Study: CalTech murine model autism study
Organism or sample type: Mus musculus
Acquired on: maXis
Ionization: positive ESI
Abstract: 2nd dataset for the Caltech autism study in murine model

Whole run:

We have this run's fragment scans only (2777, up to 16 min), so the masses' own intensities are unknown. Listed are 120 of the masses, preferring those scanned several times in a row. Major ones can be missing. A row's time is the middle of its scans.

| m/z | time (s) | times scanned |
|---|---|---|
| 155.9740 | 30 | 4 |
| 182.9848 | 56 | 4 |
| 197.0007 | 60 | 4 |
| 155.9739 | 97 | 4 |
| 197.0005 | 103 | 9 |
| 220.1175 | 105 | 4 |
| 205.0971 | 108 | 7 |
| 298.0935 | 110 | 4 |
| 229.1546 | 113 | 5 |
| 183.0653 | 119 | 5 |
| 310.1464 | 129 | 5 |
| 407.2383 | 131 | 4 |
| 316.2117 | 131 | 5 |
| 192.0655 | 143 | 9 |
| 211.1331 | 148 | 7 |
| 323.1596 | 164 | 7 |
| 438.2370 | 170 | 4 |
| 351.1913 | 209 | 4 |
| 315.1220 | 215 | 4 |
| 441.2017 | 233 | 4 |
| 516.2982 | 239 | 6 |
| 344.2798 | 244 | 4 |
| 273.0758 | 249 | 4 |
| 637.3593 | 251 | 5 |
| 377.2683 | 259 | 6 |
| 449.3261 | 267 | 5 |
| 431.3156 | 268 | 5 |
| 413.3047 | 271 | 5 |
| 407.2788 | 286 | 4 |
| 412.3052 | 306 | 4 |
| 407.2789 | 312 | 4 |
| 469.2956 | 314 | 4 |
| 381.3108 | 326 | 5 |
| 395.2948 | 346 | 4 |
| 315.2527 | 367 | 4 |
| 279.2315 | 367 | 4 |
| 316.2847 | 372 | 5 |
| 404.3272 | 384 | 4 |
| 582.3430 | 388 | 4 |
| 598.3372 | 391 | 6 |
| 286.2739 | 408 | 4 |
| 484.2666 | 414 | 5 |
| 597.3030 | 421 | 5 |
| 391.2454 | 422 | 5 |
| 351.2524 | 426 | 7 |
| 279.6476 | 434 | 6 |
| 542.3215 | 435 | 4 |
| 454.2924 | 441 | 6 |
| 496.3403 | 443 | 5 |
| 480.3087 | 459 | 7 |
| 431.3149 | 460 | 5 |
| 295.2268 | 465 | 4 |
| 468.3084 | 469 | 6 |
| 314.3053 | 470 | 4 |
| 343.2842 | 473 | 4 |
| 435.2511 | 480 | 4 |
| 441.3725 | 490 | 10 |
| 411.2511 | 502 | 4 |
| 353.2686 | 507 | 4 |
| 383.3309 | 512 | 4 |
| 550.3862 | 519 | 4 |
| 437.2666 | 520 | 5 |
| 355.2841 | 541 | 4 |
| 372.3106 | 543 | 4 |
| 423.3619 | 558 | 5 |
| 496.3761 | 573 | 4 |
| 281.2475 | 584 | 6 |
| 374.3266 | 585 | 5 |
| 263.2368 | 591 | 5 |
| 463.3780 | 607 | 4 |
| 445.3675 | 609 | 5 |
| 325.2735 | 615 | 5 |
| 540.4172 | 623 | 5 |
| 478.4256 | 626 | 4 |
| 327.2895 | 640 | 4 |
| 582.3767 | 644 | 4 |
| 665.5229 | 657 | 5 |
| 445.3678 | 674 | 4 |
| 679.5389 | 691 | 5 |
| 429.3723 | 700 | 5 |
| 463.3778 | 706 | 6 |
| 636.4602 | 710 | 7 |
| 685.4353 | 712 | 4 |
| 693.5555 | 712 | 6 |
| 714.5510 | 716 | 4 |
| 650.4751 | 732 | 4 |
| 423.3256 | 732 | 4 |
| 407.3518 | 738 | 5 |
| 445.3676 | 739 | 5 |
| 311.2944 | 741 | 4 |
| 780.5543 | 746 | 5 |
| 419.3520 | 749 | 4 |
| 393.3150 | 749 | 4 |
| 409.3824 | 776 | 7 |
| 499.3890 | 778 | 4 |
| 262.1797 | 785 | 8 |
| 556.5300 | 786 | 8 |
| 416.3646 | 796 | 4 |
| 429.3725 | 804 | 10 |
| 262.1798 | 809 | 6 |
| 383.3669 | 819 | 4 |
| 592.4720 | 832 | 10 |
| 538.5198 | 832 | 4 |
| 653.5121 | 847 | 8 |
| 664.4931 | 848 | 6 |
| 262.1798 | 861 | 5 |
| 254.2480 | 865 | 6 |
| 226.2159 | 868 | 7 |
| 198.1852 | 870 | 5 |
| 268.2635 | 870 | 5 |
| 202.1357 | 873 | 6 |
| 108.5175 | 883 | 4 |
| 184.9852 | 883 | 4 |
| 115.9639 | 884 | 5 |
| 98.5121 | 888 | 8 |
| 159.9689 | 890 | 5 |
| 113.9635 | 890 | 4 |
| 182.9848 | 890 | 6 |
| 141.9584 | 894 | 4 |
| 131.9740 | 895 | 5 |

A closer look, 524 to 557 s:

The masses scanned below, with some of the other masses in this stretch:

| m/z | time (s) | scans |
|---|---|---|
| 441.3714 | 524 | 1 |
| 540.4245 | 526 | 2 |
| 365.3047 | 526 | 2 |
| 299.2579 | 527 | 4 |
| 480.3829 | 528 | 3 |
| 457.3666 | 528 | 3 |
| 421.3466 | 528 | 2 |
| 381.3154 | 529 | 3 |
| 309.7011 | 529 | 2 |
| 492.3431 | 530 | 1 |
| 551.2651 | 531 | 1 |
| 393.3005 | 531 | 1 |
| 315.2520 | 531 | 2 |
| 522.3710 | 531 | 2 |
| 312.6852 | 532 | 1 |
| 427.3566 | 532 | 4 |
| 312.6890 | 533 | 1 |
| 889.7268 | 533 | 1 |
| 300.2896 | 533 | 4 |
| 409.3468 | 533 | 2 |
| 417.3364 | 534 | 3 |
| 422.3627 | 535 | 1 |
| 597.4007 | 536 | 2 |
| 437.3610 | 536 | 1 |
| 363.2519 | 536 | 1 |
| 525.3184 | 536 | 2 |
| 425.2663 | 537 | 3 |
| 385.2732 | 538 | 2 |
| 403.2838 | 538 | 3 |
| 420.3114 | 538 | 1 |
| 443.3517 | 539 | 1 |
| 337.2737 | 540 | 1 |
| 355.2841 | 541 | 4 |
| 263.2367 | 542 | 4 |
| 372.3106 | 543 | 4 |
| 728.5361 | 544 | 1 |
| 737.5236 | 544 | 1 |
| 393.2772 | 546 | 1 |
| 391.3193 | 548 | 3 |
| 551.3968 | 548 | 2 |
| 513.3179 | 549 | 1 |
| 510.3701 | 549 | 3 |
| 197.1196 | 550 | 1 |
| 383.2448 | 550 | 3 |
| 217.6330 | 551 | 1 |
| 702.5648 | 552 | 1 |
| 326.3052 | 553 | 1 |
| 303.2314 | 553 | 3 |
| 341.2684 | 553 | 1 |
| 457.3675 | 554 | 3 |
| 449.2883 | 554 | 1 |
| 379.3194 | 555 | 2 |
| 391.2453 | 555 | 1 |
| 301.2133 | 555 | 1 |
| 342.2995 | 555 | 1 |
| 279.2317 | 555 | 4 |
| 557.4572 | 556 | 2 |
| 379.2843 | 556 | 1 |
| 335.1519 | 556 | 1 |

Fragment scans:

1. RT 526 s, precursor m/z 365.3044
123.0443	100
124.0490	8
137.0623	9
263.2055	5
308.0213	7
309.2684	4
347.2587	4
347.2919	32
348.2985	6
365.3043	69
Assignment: Likely formula C23H40O3 ([M+H]+, ion C23H41O3+). This scan alone may not settle the call.
Peak formulas, by exact mass:
  m/z 365.3043 precursor
  m/z 123.0443 C7H7O2+

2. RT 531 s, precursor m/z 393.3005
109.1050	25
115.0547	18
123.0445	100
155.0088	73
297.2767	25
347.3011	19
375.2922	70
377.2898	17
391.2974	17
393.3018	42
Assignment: Ion formula probably C24H41O4+. This scan alone may not settle the call.

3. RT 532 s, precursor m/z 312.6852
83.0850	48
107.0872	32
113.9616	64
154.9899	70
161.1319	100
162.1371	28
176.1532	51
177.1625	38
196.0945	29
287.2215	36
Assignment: Low-mass fragments fit 83.0850 C6H11+.

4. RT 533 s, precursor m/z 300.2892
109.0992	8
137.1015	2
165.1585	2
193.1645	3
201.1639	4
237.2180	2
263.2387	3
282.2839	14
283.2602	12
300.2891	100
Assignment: Ion formula C18H38NO2+; adduct and structure open.

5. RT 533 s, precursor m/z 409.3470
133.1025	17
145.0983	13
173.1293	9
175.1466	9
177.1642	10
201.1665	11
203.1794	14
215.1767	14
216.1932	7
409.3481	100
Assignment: Ion formula probably C29H45O+. This scan alone may not settle the call.

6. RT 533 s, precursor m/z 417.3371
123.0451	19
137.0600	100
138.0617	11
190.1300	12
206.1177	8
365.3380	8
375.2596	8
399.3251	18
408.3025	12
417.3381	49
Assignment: Likely formula C27H44O3 ([M+H]+, ion C27H45O3+). This scan alone may not settle the call.
Peak formulas, by exact mass:
  m/z 417.3381 precursor
  m/z 399.3251 C27H43O2+ (loss of H2O)
  m/z 137.0600 C8H9O2+

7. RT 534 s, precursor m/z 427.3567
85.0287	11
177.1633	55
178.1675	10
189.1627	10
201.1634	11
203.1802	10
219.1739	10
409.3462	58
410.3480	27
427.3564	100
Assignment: Ion formula probably C29H47O2+. This scan alone may not settle the call.
Peak formulas, by exact mass:
  m/z 427.3564 precursor
  m/z 409.3462 C29H45O+ (loss of H2O)
  m/z 219.1739 C15H23O+
  m/z 203.1802 C15H23+
  m/z 201.1634 C15H21+
  m/z 177.1633 C13H21+
  m/z 85.0287 C4H5O2+

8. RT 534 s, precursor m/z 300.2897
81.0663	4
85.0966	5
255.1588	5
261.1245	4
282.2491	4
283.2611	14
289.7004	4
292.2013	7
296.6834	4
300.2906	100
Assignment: Ion formula probably C18H38NO2+.

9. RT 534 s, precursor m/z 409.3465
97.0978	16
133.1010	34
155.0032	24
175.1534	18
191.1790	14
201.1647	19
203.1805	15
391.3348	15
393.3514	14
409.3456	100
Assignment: Low-mass fragments fit 133.1010 C10H13+.

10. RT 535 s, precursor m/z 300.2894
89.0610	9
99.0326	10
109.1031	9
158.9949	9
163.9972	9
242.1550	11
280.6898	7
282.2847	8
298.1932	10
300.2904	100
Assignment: Ion formula probably C18H38NO2+.

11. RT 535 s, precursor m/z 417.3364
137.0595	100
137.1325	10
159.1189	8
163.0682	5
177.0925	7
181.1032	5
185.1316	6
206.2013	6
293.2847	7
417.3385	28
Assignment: Likely formula C27H44O3 ([M+H]+, ion C27H45O3+).
Peak formulas, by exact mass:
  m/z 417.3385 precursor
  m/z 293.2847 C20H37O+
  m/z 185.1316 C14H17+
  m/z 137.1325 C10H17+
  m/z 137.0595 C8H9O2+

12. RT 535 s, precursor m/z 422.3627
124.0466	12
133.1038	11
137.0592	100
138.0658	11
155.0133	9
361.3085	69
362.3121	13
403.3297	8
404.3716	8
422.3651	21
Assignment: Ion formula probably C26H48NO3+.

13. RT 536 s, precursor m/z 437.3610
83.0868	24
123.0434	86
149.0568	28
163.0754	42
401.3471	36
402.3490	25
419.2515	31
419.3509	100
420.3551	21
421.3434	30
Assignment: Ion formula probably C27H49O4+. This scan alone may not settle the call.

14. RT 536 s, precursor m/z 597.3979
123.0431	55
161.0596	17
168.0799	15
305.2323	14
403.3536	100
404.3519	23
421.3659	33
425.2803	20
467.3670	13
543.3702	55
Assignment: Losses from the precursor: C6H8O6 to 421.3659.

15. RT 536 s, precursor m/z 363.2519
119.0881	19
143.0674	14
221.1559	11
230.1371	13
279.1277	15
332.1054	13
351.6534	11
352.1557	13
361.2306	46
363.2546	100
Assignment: No annotation.

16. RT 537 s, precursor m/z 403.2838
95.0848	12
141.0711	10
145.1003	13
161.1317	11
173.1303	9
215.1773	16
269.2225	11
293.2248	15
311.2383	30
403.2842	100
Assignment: Ion formula C25H39O4+; adduct and structure open.

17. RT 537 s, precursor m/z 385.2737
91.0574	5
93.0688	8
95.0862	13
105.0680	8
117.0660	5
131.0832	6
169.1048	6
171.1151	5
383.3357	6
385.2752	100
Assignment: Ion formula probably C25H37O3+.

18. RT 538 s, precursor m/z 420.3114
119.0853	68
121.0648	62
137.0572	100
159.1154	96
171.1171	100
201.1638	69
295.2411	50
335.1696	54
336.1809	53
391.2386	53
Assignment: Ion formula probably C25H42NO4+.

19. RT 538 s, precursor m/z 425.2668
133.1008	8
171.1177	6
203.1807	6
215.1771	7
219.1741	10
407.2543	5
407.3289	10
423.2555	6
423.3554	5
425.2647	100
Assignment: Ion formula C25H38NaO4+; adduct and structure open. Another ion of the same compound would help confirm this.

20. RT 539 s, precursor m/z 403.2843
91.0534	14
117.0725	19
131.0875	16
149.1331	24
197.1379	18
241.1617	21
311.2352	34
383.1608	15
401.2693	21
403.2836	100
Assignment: Ion formula C25H39O4+; adduct and structure open.

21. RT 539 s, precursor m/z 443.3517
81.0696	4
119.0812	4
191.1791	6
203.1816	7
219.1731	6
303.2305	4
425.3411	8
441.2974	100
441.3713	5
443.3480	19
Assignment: Ion formula C29H47O3+; adduct and structure open. This scan alone may not settle the call. Some main peaks are unassigned, so the spectrum may be mixed.

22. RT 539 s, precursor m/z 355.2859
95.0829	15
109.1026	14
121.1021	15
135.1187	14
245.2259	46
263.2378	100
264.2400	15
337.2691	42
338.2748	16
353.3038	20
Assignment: No annotation.

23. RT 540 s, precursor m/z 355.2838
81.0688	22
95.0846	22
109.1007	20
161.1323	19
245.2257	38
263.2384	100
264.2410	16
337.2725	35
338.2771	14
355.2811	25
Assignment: MG 18:2, C21H38O4, [M+H]+ (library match).
Peak formulas, by exact mass:
  m/z 355.2811 precursor
  m/z 337.2725 C21H37O3+ (loss of H2O)
  m/z 245.2257 C18H29+
  m/z 161.1323 C12H17+
  m/z 109.1007 C8H13+
  m/z 95.0846 C7H11+

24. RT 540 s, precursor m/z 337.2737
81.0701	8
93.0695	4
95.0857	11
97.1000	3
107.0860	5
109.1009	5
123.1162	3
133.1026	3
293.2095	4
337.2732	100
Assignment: Appears at about the same time as scan 23, and together they fit one molecule, C21H38O4, as [M+H]+ there and [M+H-H2O]+ here. That would make the ion C21H37O3+.
Peak formulas, by exact mass:
  m/z 337.2732 precursor
  m/z 123.1162 C9H15+
  m/z 109.1009 C8H13+
  m/z 107.0860 C8H11+
  m/z 95.0857 C7H11+
  m/z 93.0695 C7H9+
  m/z 81.0701 C6H9+

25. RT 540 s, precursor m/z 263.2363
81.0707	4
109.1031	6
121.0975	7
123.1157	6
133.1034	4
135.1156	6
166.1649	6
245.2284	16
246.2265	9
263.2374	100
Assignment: Ion formula C18H31O+; adduct and structure open. Possibly formed in the source.

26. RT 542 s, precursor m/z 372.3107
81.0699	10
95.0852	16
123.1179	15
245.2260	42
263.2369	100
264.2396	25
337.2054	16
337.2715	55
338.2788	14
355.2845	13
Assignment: Comes out with scan 23, and the two masses fit one molecule, C21H38O4, as [M+H]+ there and [M+NH4]+ here. The ion is then C21H42NO4+.
Peak formulas, by exact mass:
  m/z 355.2845 C21H39O4+ (loss of NH3)
  m/z 263.2369 C18H31O+
  m/z 245.2260 C18H29+
  m/z 95.0852 C7H11+
  m/z 81.0699 C6H9+

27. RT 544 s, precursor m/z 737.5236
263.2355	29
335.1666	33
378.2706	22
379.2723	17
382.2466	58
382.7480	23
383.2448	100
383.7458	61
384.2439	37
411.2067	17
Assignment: Ion formula probably C39H76O10P+. What was isolated is the M+2 isotope of that ion.

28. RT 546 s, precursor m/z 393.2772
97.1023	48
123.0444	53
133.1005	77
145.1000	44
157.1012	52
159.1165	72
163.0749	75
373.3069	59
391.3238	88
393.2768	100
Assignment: Low-mass fragments fit 159.1165 C12H15+, 157.1012 C12H13+, 123.0444 C7H7O2+.

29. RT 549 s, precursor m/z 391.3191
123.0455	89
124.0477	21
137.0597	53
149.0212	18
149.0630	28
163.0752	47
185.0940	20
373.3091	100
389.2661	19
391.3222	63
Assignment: Ion formula probably C25H43O3+. This scan alone may not settle the call.

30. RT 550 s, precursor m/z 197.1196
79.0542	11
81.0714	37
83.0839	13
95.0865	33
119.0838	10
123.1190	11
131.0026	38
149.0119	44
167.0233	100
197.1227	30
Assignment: Losses from the precursor: C2H2O3 to 123.1190.

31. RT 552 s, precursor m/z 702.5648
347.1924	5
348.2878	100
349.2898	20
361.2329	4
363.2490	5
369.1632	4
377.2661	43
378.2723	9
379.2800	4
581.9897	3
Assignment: Ion formula probably C43H76NO6+. This scan alone may not settle the call.

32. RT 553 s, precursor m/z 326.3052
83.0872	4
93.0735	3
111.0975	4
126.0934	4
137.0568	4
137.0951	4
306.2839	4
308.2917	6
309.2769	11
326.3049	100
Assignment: Ion formula C20H40NO2+; adduct and structure open.

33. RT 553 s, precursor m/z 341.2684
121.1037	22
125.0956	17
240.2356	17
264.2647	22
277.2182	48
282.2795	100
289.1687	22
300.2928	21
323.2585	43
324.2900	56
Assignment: Ion formula probably C20H37O4+. Some main peaks are unassigned, so the spectrum may be mixed.

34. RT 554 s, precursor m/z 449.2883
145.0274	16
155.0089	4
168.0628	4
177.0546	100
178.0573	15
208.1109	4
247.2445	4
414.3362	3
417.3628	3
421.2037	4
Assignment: Ion formula probably C26H41O6+.
Peak formulas, by exact mass:
  m/z 177.0546 C10H9O3+
  m/z 145.0274 C9H5O2+
Structure candidates for C26H40O6 [M+H]+, most likely first:
  16-feruloyloxypalmitic acid, COc1cc(C=CC(=O)OCCCCCCCCCCCCCCCC(=O)O)ccc1O: 0.38
  none of these: 0.62

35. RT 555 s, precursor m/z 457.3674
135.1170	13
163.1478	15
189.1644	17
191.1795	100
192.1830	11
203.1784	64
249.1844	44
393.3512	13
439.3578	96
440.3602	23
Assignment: Tentatively Oleanolic acid, CC1(C)CCC2(C(=O)O)CCC3(C)C(=CCC4C5(C)CCC(O)C(C)(C)C5CCC43C)C2C1 or a related isomer (C30H48O3, [M+H]+).
Peak formulas, by exact mass:
  m/z 439.3578 C30H47O2+ (loss of H2O)
  m/z 393.3512 C29H45+ (loss of CH2O2 + H2O)
  m/z 249.1844 C16H25O2+
  m/z 203.1784 C15H23+
  m/z 191.1795 C14H23+
  m/z 189.1644 C14H21+
  m/z 163.1478 C12H19+
  m/z 135.1170 C10H15+
Structure candidates for C30H48O3 [M+H]+, most likely first:
  Oleanolic acid, CC1(C)CCC2(C(=O)O)CCC3(C)C(=CCC4C5(C)CCC(O)C(C)(C)C5CCC43C)C2C1: 0.20
  Ursolic acid, CC1CCC2(C(=O)O)CCC3(C)C(=CCC4C5(C)CCC(O)C(C)(C)C5CCC43C)C2C1C: 0.12
  Katonic acid, CC1(C(=O)O)CCC2(C)CCC3(C)C(=CCC4C5(C)CCC(O)C(C)(C)C5CCC43C)C2C1: 0.07
  Ursolic acid (Malol), CC1CC(C(=O)O)C2CCC3(C)C(=CCC4C5(C)CCC(O)C(C)(C)C5CCC43C)C2C1C: 0.05
  Oleanolic Acid (Caryophyllin), CC1(C)CC(C(=O)O)C2CCC3(C)C(=CCC4C5(C)CCC(O)C(C)(C)C5CCC43C)C2C1: 0.05
  none of these: 0.51

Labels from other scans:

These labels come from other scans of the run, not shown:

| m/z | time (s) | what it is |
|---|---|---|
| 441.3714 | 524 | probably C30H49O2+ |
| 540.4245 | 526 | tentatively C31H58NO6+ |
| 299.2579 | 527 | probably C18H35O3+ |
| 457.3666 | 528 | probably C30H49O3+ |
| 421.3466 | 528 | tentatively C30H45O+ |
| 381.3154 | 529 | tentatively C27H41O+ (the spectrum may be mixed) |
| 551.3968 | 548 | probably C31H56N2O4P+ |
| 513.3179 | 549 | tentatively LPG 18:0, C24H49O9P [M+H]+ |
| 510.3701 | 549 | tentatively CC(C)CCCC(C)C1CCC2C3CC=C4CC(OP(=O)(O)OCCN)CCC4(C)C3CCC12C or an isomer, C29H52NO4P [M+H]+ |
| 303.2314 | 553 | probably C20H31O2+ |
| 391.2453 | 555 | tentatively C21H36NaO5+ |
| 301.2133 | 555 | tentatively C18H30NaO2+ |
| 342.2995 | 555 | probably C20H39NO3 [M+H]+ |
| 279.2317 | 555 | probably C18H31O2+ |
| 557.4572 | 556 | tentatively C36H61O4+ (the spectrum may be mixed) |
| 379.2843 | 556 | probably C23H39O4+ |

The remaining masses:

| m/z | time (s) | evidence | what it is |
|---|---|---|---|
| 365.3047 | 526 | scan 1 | probably C23H40O3 [M+H]+ |
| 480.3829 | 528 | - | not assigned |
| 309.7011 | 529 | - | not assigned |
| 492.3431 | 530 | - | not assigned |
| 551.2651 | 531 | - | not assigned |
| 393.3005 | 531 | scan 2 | tentatively C24H41O4+ |
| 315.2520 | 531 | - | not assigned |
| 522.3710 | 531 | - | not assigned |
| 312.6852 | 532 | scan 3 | not assigned |
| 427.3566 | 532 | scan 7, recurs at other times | tentatively C29H47O2+ (perhaps background, or a peak's tail) |
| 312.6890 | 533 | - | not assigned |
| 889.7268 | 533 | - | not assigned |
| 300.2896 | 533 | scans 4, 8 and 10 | probably C18H38NO2+ |
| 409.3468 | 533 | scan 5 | tentatively C29H45O+ |
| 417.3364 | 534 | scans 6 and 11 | probably C27H44O3 [M+H]+ |
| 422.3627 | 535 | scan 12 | tentatively C26H48NO3+ |
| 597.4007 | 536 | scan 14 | not assigned |
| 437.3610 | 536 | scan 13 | tentatively C27H49O4+ |
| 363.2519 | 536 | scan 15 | not assigned |
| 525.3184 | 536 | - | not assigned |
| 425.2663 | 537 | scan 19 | probably C25H38NaO4+ |
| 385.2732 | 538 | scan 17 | tentatively C25H37O3+ |
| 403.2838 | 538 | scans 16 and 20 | probably C25H39O4+ |
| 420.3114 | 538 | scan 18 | tentatively C25H42NO4+ |
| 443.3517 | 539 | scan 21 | probably C29H47O3+ (the spectrum may be mixed) |
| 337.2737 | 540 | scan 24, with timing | probably [M+H-H2O]+ of the molecule that gives 355.2841 (putatively MG 18:2) |
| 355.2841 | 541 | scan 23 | putatively MG 18:2, C21H38O4 [M+H]+ |
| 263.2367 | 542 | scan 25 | probably C18H31O+ |
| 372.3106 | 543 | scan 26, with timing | probably [M+NH4]+ of the molecule that gives 355.2841 (putatively MG 18:2) |
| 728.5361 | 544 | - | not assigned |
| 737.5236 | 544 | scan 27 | perhaps an isotope peak of C39H76O10P+ |
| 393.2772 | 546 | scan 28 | not assigned |
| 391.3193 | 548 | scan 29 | tentatively C25H43O3+ |
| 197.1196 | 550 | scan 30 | not assigned |
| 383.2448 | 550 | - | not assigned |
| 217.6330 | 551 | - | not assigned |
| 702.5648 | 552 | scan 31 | tentatively C43H76NO6+ |
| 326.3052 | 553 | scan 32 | probably C20H40NO2+ |
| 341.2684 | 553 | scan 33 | tentatively C20H37O4+ (the spectrum may be mixed) |
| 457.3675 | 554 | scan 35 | tentatively Oleanolic acid or an isomer, C30H48O3 [M+H]+ |
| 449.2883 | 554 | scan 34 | tentatively C26H41O6+ |
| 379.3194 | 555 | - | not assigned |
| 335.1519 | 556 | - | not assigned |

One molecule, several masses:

- At 541 s, 3 masses probably come from one molecule, putatively MG 18:2 (C21H38O4): 355.2841 [M+H]+, 372.3106 [M+NH4]+ and 337.2737 [M+H-H2O]+.